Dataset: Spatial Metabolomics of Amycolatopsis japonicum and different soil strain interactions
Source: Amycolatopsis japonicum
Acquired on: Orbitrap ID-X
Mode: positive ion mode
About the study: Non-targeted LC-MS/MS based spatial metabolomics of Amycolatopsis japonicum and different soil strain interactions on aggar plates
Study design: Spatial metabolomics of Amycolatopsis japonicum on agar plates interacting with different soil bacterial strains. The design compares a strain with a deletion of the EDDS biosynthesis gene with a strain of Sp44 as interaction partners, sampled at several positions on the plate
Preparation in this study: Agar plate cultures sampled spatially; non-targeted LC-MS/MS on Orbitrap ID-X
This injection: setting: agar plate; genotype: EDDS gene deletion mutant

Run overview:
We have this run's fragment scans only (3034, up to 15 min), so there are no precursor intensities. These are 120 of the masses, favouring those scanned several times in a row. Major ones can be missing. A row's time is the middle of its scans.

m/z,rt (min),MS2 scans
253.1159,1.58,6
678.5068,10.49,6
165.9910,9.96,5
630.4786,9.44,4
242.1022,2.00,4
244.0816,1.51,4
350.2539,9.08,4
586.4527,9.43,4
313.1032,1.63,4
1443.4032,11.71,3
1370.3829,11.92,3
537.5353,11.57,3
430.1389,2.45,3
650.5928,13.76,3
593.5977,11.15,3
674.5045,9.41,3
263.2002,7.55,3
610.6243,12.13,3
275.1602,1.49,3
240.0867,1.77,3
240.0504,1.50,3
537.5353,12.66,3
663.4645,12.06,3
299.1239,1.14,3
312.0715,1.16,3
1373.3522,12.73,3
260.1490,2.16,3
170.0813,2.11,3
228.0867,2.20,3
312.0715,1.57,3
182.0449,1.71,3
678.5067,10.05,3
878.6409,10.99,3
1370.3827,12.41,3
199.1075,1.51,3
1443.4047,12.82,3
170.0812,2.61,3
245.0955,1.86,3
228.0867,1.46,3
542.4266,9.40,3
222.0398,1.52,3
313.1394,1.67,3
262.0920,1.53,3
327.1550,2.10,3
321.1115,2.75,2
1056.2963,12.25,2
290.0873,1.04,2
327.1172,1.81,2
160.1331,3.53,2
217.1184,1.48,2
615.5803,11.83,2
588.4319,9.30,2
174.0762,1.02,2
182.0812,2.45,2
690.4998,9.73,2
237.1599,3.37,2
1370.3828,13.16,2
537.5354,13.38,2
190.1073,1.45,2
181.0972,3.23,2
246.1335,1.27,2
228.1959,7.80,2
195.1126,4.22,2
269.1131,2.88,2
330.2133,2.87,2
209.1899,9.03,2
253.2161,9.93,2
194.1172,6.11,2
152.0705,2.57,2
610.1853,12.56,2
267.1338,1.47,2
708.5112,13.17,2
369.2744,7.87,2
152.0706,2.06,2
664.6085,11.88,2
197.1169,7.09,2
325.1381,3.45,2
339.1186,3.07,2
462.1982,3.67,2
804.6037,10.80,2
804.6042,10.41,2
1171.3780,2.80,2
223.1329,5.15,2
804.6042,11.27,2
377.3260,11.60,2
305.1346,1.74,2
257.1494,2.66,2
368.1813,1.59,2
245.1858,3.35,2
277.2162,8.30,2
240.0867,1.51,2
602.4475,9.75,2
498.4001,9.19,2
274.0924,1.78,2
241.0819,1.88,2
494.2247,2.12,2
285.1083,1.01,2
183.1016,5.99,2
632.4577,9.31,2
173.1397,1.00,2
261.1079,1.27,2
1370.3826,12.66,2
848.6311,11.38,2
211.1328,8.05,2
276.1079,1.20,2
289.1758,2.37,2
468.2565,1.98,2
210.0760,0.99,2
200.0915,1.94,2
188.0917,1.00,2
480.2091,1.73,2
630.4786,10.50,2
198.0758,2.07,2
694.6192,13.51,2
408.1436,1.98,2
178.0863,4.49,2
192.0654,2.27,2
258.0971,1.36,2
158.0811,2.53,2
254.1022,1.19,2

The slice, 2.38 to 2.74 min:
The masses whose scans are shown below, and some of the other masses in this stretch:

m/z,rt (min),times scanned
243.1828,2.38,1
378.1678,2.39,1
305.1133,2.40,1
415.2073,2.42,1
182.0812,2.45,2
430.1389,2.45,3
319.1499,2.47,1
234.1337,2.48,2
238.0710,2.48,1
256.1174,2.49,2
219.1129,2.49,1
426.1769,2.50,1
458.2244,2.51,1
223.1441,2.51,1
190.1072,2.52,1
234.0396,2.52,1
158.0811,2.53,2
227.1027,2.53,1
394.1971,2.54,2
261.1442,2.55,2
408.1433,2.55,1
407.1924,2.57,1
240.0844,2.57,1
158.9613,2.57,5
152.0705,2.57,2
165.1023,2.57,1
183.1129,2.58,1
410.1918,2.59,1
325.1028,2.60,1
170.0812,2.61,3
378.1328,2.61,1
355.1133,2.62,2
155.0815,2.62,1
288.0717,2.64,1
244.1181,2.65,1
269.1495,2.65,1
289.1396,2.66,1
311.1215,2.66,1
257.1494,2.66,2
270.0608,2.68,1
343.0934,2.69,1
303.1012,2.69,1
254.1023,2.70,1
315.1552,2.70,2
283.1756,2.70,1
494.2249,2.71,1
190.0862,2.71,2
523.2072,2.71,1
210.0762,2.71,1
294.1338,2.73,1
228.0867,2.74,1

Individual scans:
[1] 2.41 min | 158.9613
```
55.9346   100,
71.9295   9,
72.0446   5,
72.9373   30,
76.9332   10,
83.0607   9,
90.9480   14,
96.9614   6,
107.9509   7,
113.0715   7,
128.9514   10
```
Reads as inorganic or metal-containing ion.

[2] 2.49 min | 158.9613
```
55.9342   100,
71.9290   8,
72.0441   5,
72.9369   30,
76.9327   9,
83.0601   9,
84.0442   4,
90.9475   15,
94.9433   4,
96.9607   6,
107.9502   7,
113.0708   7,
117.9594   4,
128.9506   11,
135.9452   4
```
Reads as salt cluster ion.

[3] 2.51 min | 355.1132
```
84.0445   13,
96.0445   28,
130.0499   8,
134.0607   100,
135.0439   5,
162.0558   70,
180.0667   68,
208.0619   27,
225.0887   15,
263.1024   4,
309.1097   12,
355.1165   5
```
By mass alone: 130.0499 C5H8NO3+, 96.0445 C5H6NO+, 84.0445 C4H6NO+.

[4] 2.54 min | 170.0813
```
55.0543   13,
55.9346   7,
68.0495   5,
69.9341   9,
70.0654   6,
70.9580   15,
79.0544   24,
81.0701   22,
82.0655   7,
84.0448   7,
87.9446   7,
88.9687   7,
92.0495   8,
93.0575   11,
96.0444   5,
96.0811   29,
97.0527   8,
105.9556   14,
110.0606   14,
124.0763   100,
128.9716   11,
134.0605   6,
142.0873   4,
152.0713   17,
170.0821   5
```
Ion formula C8H12NO3+; adduct and structure open. This scan alone may not settle the call.
Assigned peaks:
  170.0821: C8H12NO3+ (precursor)
  134.0605: C8H8NO+ loss of 2 H2O
  124.0763: C7H10NO+ loss of CH2O2
  110.0606: C6H8NO+ loss of C2H4O2
  96.0811: C6H10N+ loss of C2H2O3
  96.0444: C5H6NO+ loss of C3H6O2
  93.0575: C6H7N+•
  92.0495: C6H6N+ loss of C2H6O3
  84.0448: C4H6NO+ loss of C4H6O2
  82.0655: C5H8N+ loss of C3H4O3
  81.0701: C6H9+ loss of C2H3NO3
  79.0544: C6H7+ loss of C2H5NO3
  70.0654: C4H8N+ loss of C4H4O3
  68.0495: C4H6N+ loss of C4H6O3
  55.0543: C4H7+ loss of C4H5NO3

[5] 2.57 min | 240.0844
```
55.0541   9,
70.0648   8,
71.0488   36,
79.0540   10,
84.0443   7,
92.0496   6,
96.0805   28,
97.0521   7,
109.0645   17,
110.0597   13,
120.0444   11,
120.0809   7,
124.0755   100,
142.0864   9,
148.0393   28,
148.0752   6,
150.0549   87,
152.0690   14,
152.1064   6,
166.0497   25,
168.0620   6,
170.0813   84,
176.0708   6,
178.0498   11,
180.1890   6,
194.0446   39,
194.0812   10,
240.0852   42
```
Ion formula probably C9H15NNaO5+. Another ion of the same compound would help confirm this.
Assigned peaks:
  240.0852: C9H15NNaO5+ (precursor)
  170.0813: C8H12NO3+ loss of CH3NaO2
  168.0620: C6H11NNaO3+ loss of C3H4O2
  166.0497: C8H8NO3+
  150.0549: C8H8NO2+
  148.0752: C9H10NO+
  148.0393: C8H6NO2+
  142.0864: C7H12NO2+ loss of C2H3NaO3
  124.0755: C7H10NO+ loss of C2H5NaO4
  120.0809: C8H10N+
  120.0444: C7H6NO+
  110.0597: C6H8NO+ loss of C3H7NaO4
  109.0645: C7H9O+ loss of C2H6NNaO4
  96.0805: C6H10N+ loss of C3H5NaO5
  92.0496: C6H6N+
  84.0443: C4H6NO+ loss of C5H9NaO4
  79.0540: C6H7+ loss of C3H8NNaO5
  71.0488: C4H7O+ loss of C5H8NNaO4
  70.0648: C4H8N+ loss of C5H7NaO5
  55.0541: C4H7+ loss of C5H8NNaO5

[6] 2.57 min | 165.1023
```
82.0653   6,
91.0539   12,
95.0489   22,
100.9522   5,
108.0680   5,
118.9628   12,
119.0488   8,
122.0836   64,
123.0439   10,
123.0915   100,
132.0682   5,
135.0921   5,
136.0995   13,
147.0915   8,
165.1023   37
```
Ion formula C9H13N2O+; adduct and structure open. Likely class: Diazines.
Assigned peaks:
  165.1023: C9H13N2O+ (precursor)
  147.0915: C9H11N2+ loss of H2O
  136.0995: C8H12N2+•
  135.0921: C8H11N2+ loss of CH2O
  123.0915: C7H11N2+ loss of C2H2O
  122.0836: C7H10N2+•
  119.0488: C8H7O+ loss of CH6N2
  95.0489: C6H7O+ loss of C3H6N2
  91.0539: C7H7+ loss of C2H6N2O
  82.0653: C5H8N+ loss of C4H5NO

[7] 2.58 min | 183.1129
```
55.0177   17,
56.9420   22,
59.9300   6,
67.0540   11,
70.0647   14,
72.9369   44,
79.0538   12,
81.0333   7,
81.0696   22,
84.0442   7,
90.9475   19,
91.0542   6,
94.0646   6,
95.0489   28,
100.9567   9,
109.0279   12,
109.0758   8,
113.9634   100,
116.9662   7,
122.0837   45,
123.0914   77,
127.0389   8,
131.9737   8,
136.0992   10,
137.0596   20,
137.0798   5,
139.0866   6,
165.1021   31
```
Ion C9H15N2O2+, likely [M+H]+ of C9H14N2O2; structure open. Likely class: Diazines.
Assigned peaks:
  165.1021: C9H13N2O+ loss of H2O
  139.0866: C7H11N2O+ loss of C2H4O
  137.0596: C8H9O2+ loss of CH6N2
  136.0992: C8H12N2+•
  123.0914: C7H11N2+ loss of C2H4O2
  122.0837: C7H10N2+•
  109.0758: C6H9N2+ loss of C3H6O2
  109.0279: C6H5O2+ loss of C3H10N2
  95.0489: C6H7O+ loss of C3H8N2O
  94.0646: C6H8N+ loss of C3H7NO2
  91.0542: C7H7+ loss of C2H8N2O2
  84.0442: C4H6NO+ loss of C5H9NO
  81.0696: C6H9+ loss of C3H6N2O2
  81.0333: C5H5O+ loss of C4H10N2O
  79.0538: C6H7+ loss of C3H8N2O2
  70.0647: C4H8N+ loss of C5H7NO2
  67.0540: C5H7+ loss of C4H8N2O2
  55.0177: C3H3O+ loss of C6H12N2O

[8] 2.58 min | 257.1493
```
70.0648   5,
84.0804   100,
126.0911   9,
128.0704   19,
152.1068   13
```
Ion C12H21N2O4+, likely [M+H]+ of C12H20N2O4; structure open.
Assigned peaks:
  152.1068: C9H14NO+ loss of C3H7NO3
  128.0704: C6H10NO2+ loss of C6H11NO2
  126.0911: C7H12NO+ loss of C5H9NO3
  84.0804: C5H10N+ loss of C7H11NO4
  70.0648: C4H8N+ loss of C8H13NO4

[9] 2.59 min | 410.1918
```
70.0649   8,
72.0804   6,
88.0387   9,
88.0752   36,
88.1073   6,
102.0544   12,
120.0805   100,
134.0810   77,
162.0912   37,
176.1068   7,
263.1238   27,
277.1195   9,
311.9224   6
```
Ion C19H28N3O7+, likely [M+H]+ of C19H27N3O7; structure open.
Assigned peaks:
  263.1238: C10H19N2O6+ loss of C9H9NO
  176.1068: C11H14NO+
  162.0912: C10H12NO+
  134.0810: C5H12NO3+
  120.0805: C8H10N+
  102.0544: C4H8NO2+
  88.0752: C4H10NO+
  88.0387: C3H6NO2+
  72.0804: C4H10N+
  70.0649: C4H8N+

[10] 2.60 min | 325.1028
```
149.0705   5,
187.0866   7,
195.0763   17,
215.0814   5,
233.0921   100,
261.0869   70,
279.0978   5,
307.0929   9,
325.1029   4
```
Ion C14H17N2O7+, likely [M+H]+ of C14H16N2O7; structure open.
Assigned peaks:
  325.1029: C14H17N2O7+ (precursor)
  307.0929: C14H15N2O6+ loss of H2O
  279.0978: C13H15N2O5+ loss of CH2O2
  261.0869: C13H13N2O4+ loss of CH2O2 + H2O
  233.0921: C12H13N2O3+ loss of C2H4O4
  215.0814: C12H11N2O2+ loss of C2H6O5
  195.0763: C9H11N2O3+ loss of C5H6O4
  187.0866: C11H11N2O+ loss of C3H6O6
  149.0705: C8H9N2O+ loss of C6H8O6

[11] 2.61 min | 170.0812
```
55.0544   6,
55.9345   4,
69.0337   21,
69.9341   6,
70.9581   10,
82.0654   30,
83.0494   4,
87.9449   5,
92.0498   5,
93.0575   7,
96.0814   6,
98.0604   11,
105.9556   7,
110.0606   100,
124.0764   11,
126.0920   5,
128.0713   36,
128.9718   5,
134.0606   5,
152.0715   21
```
Ion formula C8H12NO3+; adduct and structure open. This scan alone may not settle the call.
Assigned peaks:
  134.0606: C8H8NO+ loss of 2 H2O
  128.0713: C6H10NO2+ loss of C2H2O
  126.0920: C7H12NO+ loss of CO2
  110.0606: C6H8NO+ loss of C2H4O2
  98.0604: C5H8NO+ loss of C3H4O2
  96.0814: C6H10N+ loss of C2H2O3
  92.0498: C6H6N+ loss of C2H6O3
  83.0494: C5H7O+ loss of C3H5NO2
  82.0654: C5H8N+ loss of C3H4O3
  69.0337: C4H5O+ loss of C4H7NO2
  55.0544: C4H7+ loss of C4H5NO3

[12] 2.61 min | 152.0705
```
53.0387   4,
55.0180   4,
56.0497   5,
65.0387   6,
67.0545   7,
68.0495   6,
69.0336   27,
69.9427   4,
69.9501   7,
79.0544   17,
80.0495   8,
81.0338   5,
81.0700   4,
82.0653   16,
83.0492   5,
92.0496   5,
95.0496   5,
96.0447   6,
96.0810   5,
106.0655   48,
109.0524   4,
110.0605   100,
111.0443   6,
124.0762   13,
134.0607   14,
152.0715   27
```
Ion formula C8H10NO2+; adduct and structure open.
Assigned peaks:
  152.0715: C8H10NO2+ (precursor)
  134.0607: C8H8NO+ loss of H2O
  124.0762: C7H10NO+ loss of CO
  111.0443: C6H7O2+ loss of C2H3N
  110.0605: C6H8NO+ loss of C2H2O
  106.0655: C7H8N+ loss of CH2O2
  96.0810: C6H10N+ loss of C2O2
  96.0447: C5H6NO+ loss of C3H4O
  95.0496: C6H7O+ loss of C2H3NO
  92.0496: C6H6N+ loss of C2H4O2
  83.0492: C5H7O+ loss of C3H3NO
  82.0653: C5H8N+ loss of C3H2O2
  81.0700: C6H9+ loss of C2HNO2
  81.0338: C5H5O+ loss of C3H5NO
  80.0495: C5H6N+ loss of C3H4O2
  79.0544: C6H7+ loss of C2H3NO2
  69.0336: C4H5O+ loss of C4H5NO
  68.0495: C4H6N+ loss of C4H4O2
  67.0545: C5H7+ loss of C3H3NO2
  65.0387: C5H5+ loss of C3H5NO2
  56.0497: C3H6N+ loss of C5H4O2
  55.0180: C3H3O+ loss of C5H7NO
  53.0387: C4H5+ loss of C4H5NO2

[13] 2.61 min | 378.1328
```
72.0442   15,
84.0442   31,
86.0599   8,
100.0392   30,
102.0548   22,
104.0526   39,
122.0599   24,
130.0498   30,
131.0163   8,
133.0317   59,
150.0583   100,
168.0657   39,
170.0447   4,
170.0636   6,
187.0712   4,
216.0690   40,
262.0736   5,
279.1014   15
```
Ion C14H24N3O7S+, likely [M+H]+ of C14H23N3O7S; structure open. Likely class: Carboxylic acids and derivatives.
Assigned peaks:
  279.1014: C10H19N2O5S+ loss of C4H5NO2
  262.0736: C10H16NO5S+ loss of C4H8N2O2
  216.0690: C9H14NO3S+ loss of C5H10N2O4
  187.0712: C7H11N2O4+ loss of C7H13NO3S
  170.0636: C8H12NOS+
  170.0447: C7H8NO4+
  168.0657: C8H10NO3+
  150.0583: C5H12NO2S+
  133.0317: C5H9O2S+
  131.0163: C5H7O2S+
  130.0498: C5H8NO3+
  122.0599: C7H8NO+
  104.0526: C4H10NS+
  102.0548: C4H8NO2+
  100.0392: C4H6NO2+
  86.0599: C4H8NO+
  84.0442: C4H6NO+
  72.0442: C3H6NO+
Ranked candidates for C14H23N3O7S [M+H]+:
  0.19 CSCCC(NC(=O)CCC(NC(=O)CNC(C)=O)C(=O)O)C(=O)O (in silico)
  0.81 not listed

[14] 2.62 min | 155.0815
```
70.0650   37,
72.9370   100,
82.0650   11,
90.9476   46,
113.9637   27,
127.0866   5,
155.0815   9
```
Ion formula probably C7H11N2O2+. Some main peaks are unassigned, so the spectrum may be mixed.

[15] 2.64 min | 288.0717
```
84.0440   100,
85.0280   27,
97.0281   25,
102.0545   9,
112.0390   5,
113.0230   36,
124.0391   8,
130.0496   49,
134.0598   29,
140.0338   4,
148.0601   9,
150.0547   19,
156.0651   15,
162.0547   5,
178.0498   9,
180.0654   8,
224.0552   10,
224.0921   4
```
Ion formula probably C11H14NO8+.
Assigned peaks:
  224.0552: C10H10NO5+ loss of CH2O2 + H2O
  180.0654: C9H10NO3+ loss of C2H4O5
  178.0498: C9H8NO3+ loss of C2H6O5
  162.0547: C9H8NO2+ loss of C2H6O6
  156.0651: C7H10NO3+ loss of C4H4O5
  150.0547: C8H8NO2+ loss of C3H6O6
  148.0601: C5H10NO4+ loss of C6H4O4
  140.0338: C6H6NO3+ loss of C5H8O5
  134.0598: C8H8NO+ loss of C3H6O7
  130.0496: C5H8NO3+ loss of C6H6O5
  124.0391: C6H6NO2+ loss of C5H8O6
  113.0230: C5H5O3+ loss of C6H9NO5
  112.0390: C5H6NO2+ loss of C6H8O6
  102.0545: C4H8NO2+ loss of C7H6O6
  97.0281: C5H5O2+ loss of C6H9NO6
  85.0280: C4H5O2+
  84.0440: C4H6NO+

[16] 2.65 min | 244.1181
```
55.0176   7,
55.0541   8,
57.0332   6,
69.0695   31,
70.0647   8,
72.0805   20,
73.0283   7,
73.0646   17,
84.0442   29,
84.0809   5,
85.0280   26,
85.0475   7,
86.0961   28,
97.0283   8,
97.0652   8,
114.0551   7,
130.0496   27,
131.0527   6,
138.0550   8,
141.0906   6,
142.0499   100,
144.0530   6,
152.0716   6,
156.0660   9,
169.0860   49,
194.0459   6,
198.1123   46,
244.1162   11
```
Ion C11H18NO5+, likely [M+H]+ of C11H17NO5; structure open. Likely class: Carboxylic acids and derivatives.
Assigned peaks:
  244.1162: C11H18NO5+ (precursor)
  198.1123: C10H16NO3+ loss of CH2O2
  169.0860: C9H13O3+ loss of C2H5NO2
  156.0660: C7H10NO3+ loss of C4H8O2
  142.0499: C6H8NO3+ loss of C5H10O2
  141.0906: C8H13O2+ loss of C3H5NO3
  138.0550: C7H8NO2+ loss of C4H10O3
  130.0496: C5H8NO3+ loss of C6H10O2
  114.0551: C5H8NO2+ loss of C6H10O3
  97.0652: C6H9O+ loss of C5H9NO4
  97.0283: C5H5O2+ loss of C6H13NO3
  86.0961: C5H12N+ loss of C6H6O5
  85.0280: C4H5O2+ loss of C7H13NO3
  84.0809: C5H10N+ loss of C6H8O5
  84.0442: C4H6NO+ loss of C7H12O4
  73.0646: C4H9O+ loss of C7H9NO4
  73.0283: C3H5O2+ loss of C8H13NO3
  72.0805: C4H10N+ loss of C7H8O5
  70.0647: C4H8N+ loss of C7H10O5
  69.0695: C5H9+ loss of C6H9NO5
  57.0332: C3H5O+ loss of C8H13NO4
  55.0541: C4H7+ loss of C7H11NO5
  55.0176: C3H3O+ loss of C8H15NO4
Ranked candidates for C11H17NO5 [M+H]+:
  0.37 CC(C)CC(C(=O)O)N1CC(C(=O)O)CC1=O
  0.05 CCC(C)C(C(=O)O)N1CC(C(=O)O)CC1=O
  0.58 not listed

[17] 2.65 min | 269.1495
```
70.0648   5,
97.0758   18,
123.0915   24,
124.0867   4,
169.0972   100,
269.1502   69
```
Ion formula C13H21N2O4+; adduct and structure open.
Assigned peaks:
  269.1502: C13H21N2O4+ (precursor)
  169.0972: C8H13N2O2+ loss of C5H8O2
  123.0915: C7H11N2+ loss of C6H10O4
  97.0758: C5H9N2+ loss of C8H12O4
  70.0648: C4H8N+ loss of C9H13NO4

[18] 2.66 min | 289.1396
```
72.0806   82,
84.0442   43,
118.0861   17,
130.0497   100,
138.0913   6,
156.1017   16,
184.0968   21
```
Ion C12H21N2O6+, likely [M+H]+ of C12H20N2O6; structure open. Likely class: Carboxylic acids and derivatives.
Assigned peaks:
  184.0968: C9H14NO3+ loss of C3H7NO3
  156.1017: C8H14NO2+ loss of C4H7NO4
  138.0913: C8H12NO+ loss of C4H9NO5
  130.0497: C5H8NO3+ loss of C7H13NO3
  118.0861: C5H12NO2+ loss of C7H9NO4
  84.0442: C4H6NO+
  72.0806: C4H10N+
Ranked candidates for C12H20N2O6 [M+H]+:
  0.22 CC(=O)NC(CCC(=O)NC(C(=O)O)C(C)C)C(=O)O (in silico)
  0.78 not listed

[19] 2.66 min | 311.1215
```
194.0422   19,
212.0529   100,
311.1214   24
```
Elutes with scan 18, and the two masses fit one molecule, C12H20N2O6, as [M+H]+ there and [M+Na]+ here. That would make the ion C12H20N2NaO6+.
Assigned peaks:
  311.1214: C12H20N2NaO6+ (precursor)
  212.0529: C7H11NNaO5+ loss of C5H9NO
  194.0422: C7H9NNaO4+ loss of C5H11NO2
Ranked candidates for C12H20N2O6 [M+Na]+:
  0.19 CC(=O)NC(CCC(=O)NC(C(=O)O)C(C)C)C(=O)O (in silico)
  0.08 CCCC(NC(=O)CCC(NC(C)=O)C(=O)O)C(=O)O
  0.73 not listed

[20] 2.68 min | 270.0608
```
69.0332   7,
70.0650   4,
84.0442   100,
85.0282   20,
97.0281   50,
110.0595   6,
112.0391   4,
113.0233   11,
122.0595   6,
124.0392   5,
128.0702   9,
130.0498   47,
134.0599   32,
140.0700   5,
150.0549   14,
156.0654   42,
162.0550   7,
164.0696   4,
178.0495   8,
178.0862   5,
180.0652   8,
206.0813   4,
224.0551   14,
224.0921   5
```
Ion formula C11H12NO7+; adduct and structure open. Likely class: Carboxylic acids and derivatives.
Assigned peaks:
  224.0551: C10H10NO5+ loss of CH2O2
  180.0652: C9H10NO3+ loss of C2H2O4
  178.0495: C9H8NO3+ loss of C2H4O4
  164.0696: C9H10NO2+ loss of C2H2O5
  162.0550: C9H8NO2+ loss of C2H4O5
  156.0654: C7H10NO3+ loss of C4H2O4
  150.0549: C8H8NO2+ loss of C3H4O5
  140.0700: C7H10NO2+ loss of C4H2O5
  134.0599: C8H8NO+ loss of C3H4O6
  130.0498: C5H8NO3+ loss of C6H4O4
  124.0392: C6H6NO2+ loss of C5H6O5
  122.0595: C7H8NO+ loss of C4H4O6
  113.0233: C5H5O3+ loss of C6H7NO4
  112.0391: C5H6NO2+ loss of C6H6O5
  110.0595: C6H8NO+ loss of C5H4O6
  97.0281: C5H5O2+ loss of C6H7NO5
  85.0282: C4H5O2+ loss of C7H7NO5
  84.0442: C4H6NO+ loss of C7H6O6
  70.0650: C4H8N+ loss of C7H4O7
  69.0332: C4H5O+

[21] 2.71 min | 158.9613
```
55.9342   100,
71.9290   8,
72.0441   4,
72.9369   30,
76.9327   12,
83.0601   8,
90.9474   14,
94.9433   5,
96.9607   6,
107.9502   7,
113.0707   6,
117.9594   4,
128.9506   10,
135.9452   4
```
Reads as salt cluster ion.

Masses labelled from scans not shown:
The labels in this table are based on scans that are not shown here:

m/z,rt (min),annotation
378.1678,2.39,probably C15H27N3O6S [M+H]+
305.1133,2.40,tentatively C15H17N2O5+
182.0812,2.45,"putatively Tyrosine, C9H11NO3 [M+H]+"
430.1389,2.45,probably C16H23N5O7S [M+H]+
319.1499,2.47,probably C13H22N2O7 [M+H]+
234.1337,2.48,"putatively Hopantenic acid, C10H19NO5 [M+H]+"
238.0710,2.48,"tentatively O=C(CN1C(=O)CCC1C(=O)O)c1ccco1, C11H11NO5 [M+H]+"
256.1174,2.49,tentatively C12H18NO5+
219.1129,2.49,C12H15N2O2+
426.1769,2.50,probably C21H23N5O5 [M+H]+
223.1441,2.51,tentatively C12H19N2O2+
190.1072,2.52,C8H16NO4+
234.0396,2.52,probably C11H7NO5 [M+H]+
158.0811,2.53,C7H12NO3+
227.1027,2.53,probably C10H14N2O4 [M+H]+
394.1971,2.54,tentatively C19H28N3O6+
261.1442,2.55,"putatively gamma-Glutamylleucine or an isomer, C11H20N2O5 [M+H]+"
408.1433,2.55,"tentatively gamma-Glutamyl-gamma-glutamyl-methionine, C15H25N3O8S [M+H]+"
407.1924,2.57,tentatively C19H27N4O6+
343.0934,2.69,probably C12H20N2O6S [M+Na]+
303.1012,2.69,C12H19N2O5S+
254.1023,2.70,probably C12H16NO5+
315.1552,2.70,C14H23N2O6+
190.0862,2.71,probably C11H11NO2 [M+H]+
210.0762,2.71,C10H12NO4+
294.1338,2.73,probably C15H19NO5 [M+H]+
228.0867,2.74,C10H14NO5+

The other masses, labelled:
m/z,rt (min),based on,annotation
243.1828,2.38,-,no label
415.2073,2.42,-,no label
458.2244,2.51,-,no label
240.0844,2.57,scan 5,tentatively C9H15NNaO5+
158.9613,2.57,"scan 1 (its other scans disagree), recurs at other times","probably an inorganic or metal-containing ion (perhaps background, or a peak's tail)"
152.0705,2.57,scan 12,C8H10NO2+
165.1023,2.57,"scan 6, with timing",probably [M+H-H2O]+ of the molecule that gives 183.1129 (C9H14N2O2)
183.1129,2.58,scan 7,probably C9H14N2O2 [M+H]+
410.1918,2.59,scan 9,probably C19H27N3O7 [M+H]+
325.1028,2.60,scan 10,probably C14H16N2O7 [M+H]+
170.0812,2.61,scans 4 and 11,probably C8H12NO3+
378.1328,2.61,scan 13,probably C14H23N3O7S [M+H]+
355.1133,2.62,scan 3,no label
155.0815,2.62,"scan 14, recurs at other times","tentatively C7H11N2O2+ (the spectrum may be mixed) (perhaps background, or a peak's tail)"
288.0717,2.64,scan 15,tentatively C11H14NO8+
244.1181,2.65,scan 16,probably C11H17NO5 [M+H]+
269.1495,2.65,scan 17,C13H21N2O4+
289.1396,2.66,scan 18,probably C12H20N2O6 [M+H]+
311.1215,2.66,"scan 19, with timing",probably [M+Na]+ of the molecule that gives 289.1396 (C12H20N2O6)
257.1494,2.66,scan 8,probably C12H20N2O4 [M+H]+
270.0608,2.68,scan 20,C11H12NO7+
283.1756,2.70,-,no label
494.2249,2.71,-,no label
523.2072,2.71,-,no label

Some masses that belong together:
- At 2.58 min, 2 masses probably come from one molecule, C9H14N2O2: 183.1129 [M+H]+ and 165.1023 [M+H-H2O]+.
- At 2.66 min, 2 masses probably come from one molecule, C12H20N2O6: 289.1396 [M+H]+ and 311.1215 [M+Na]+.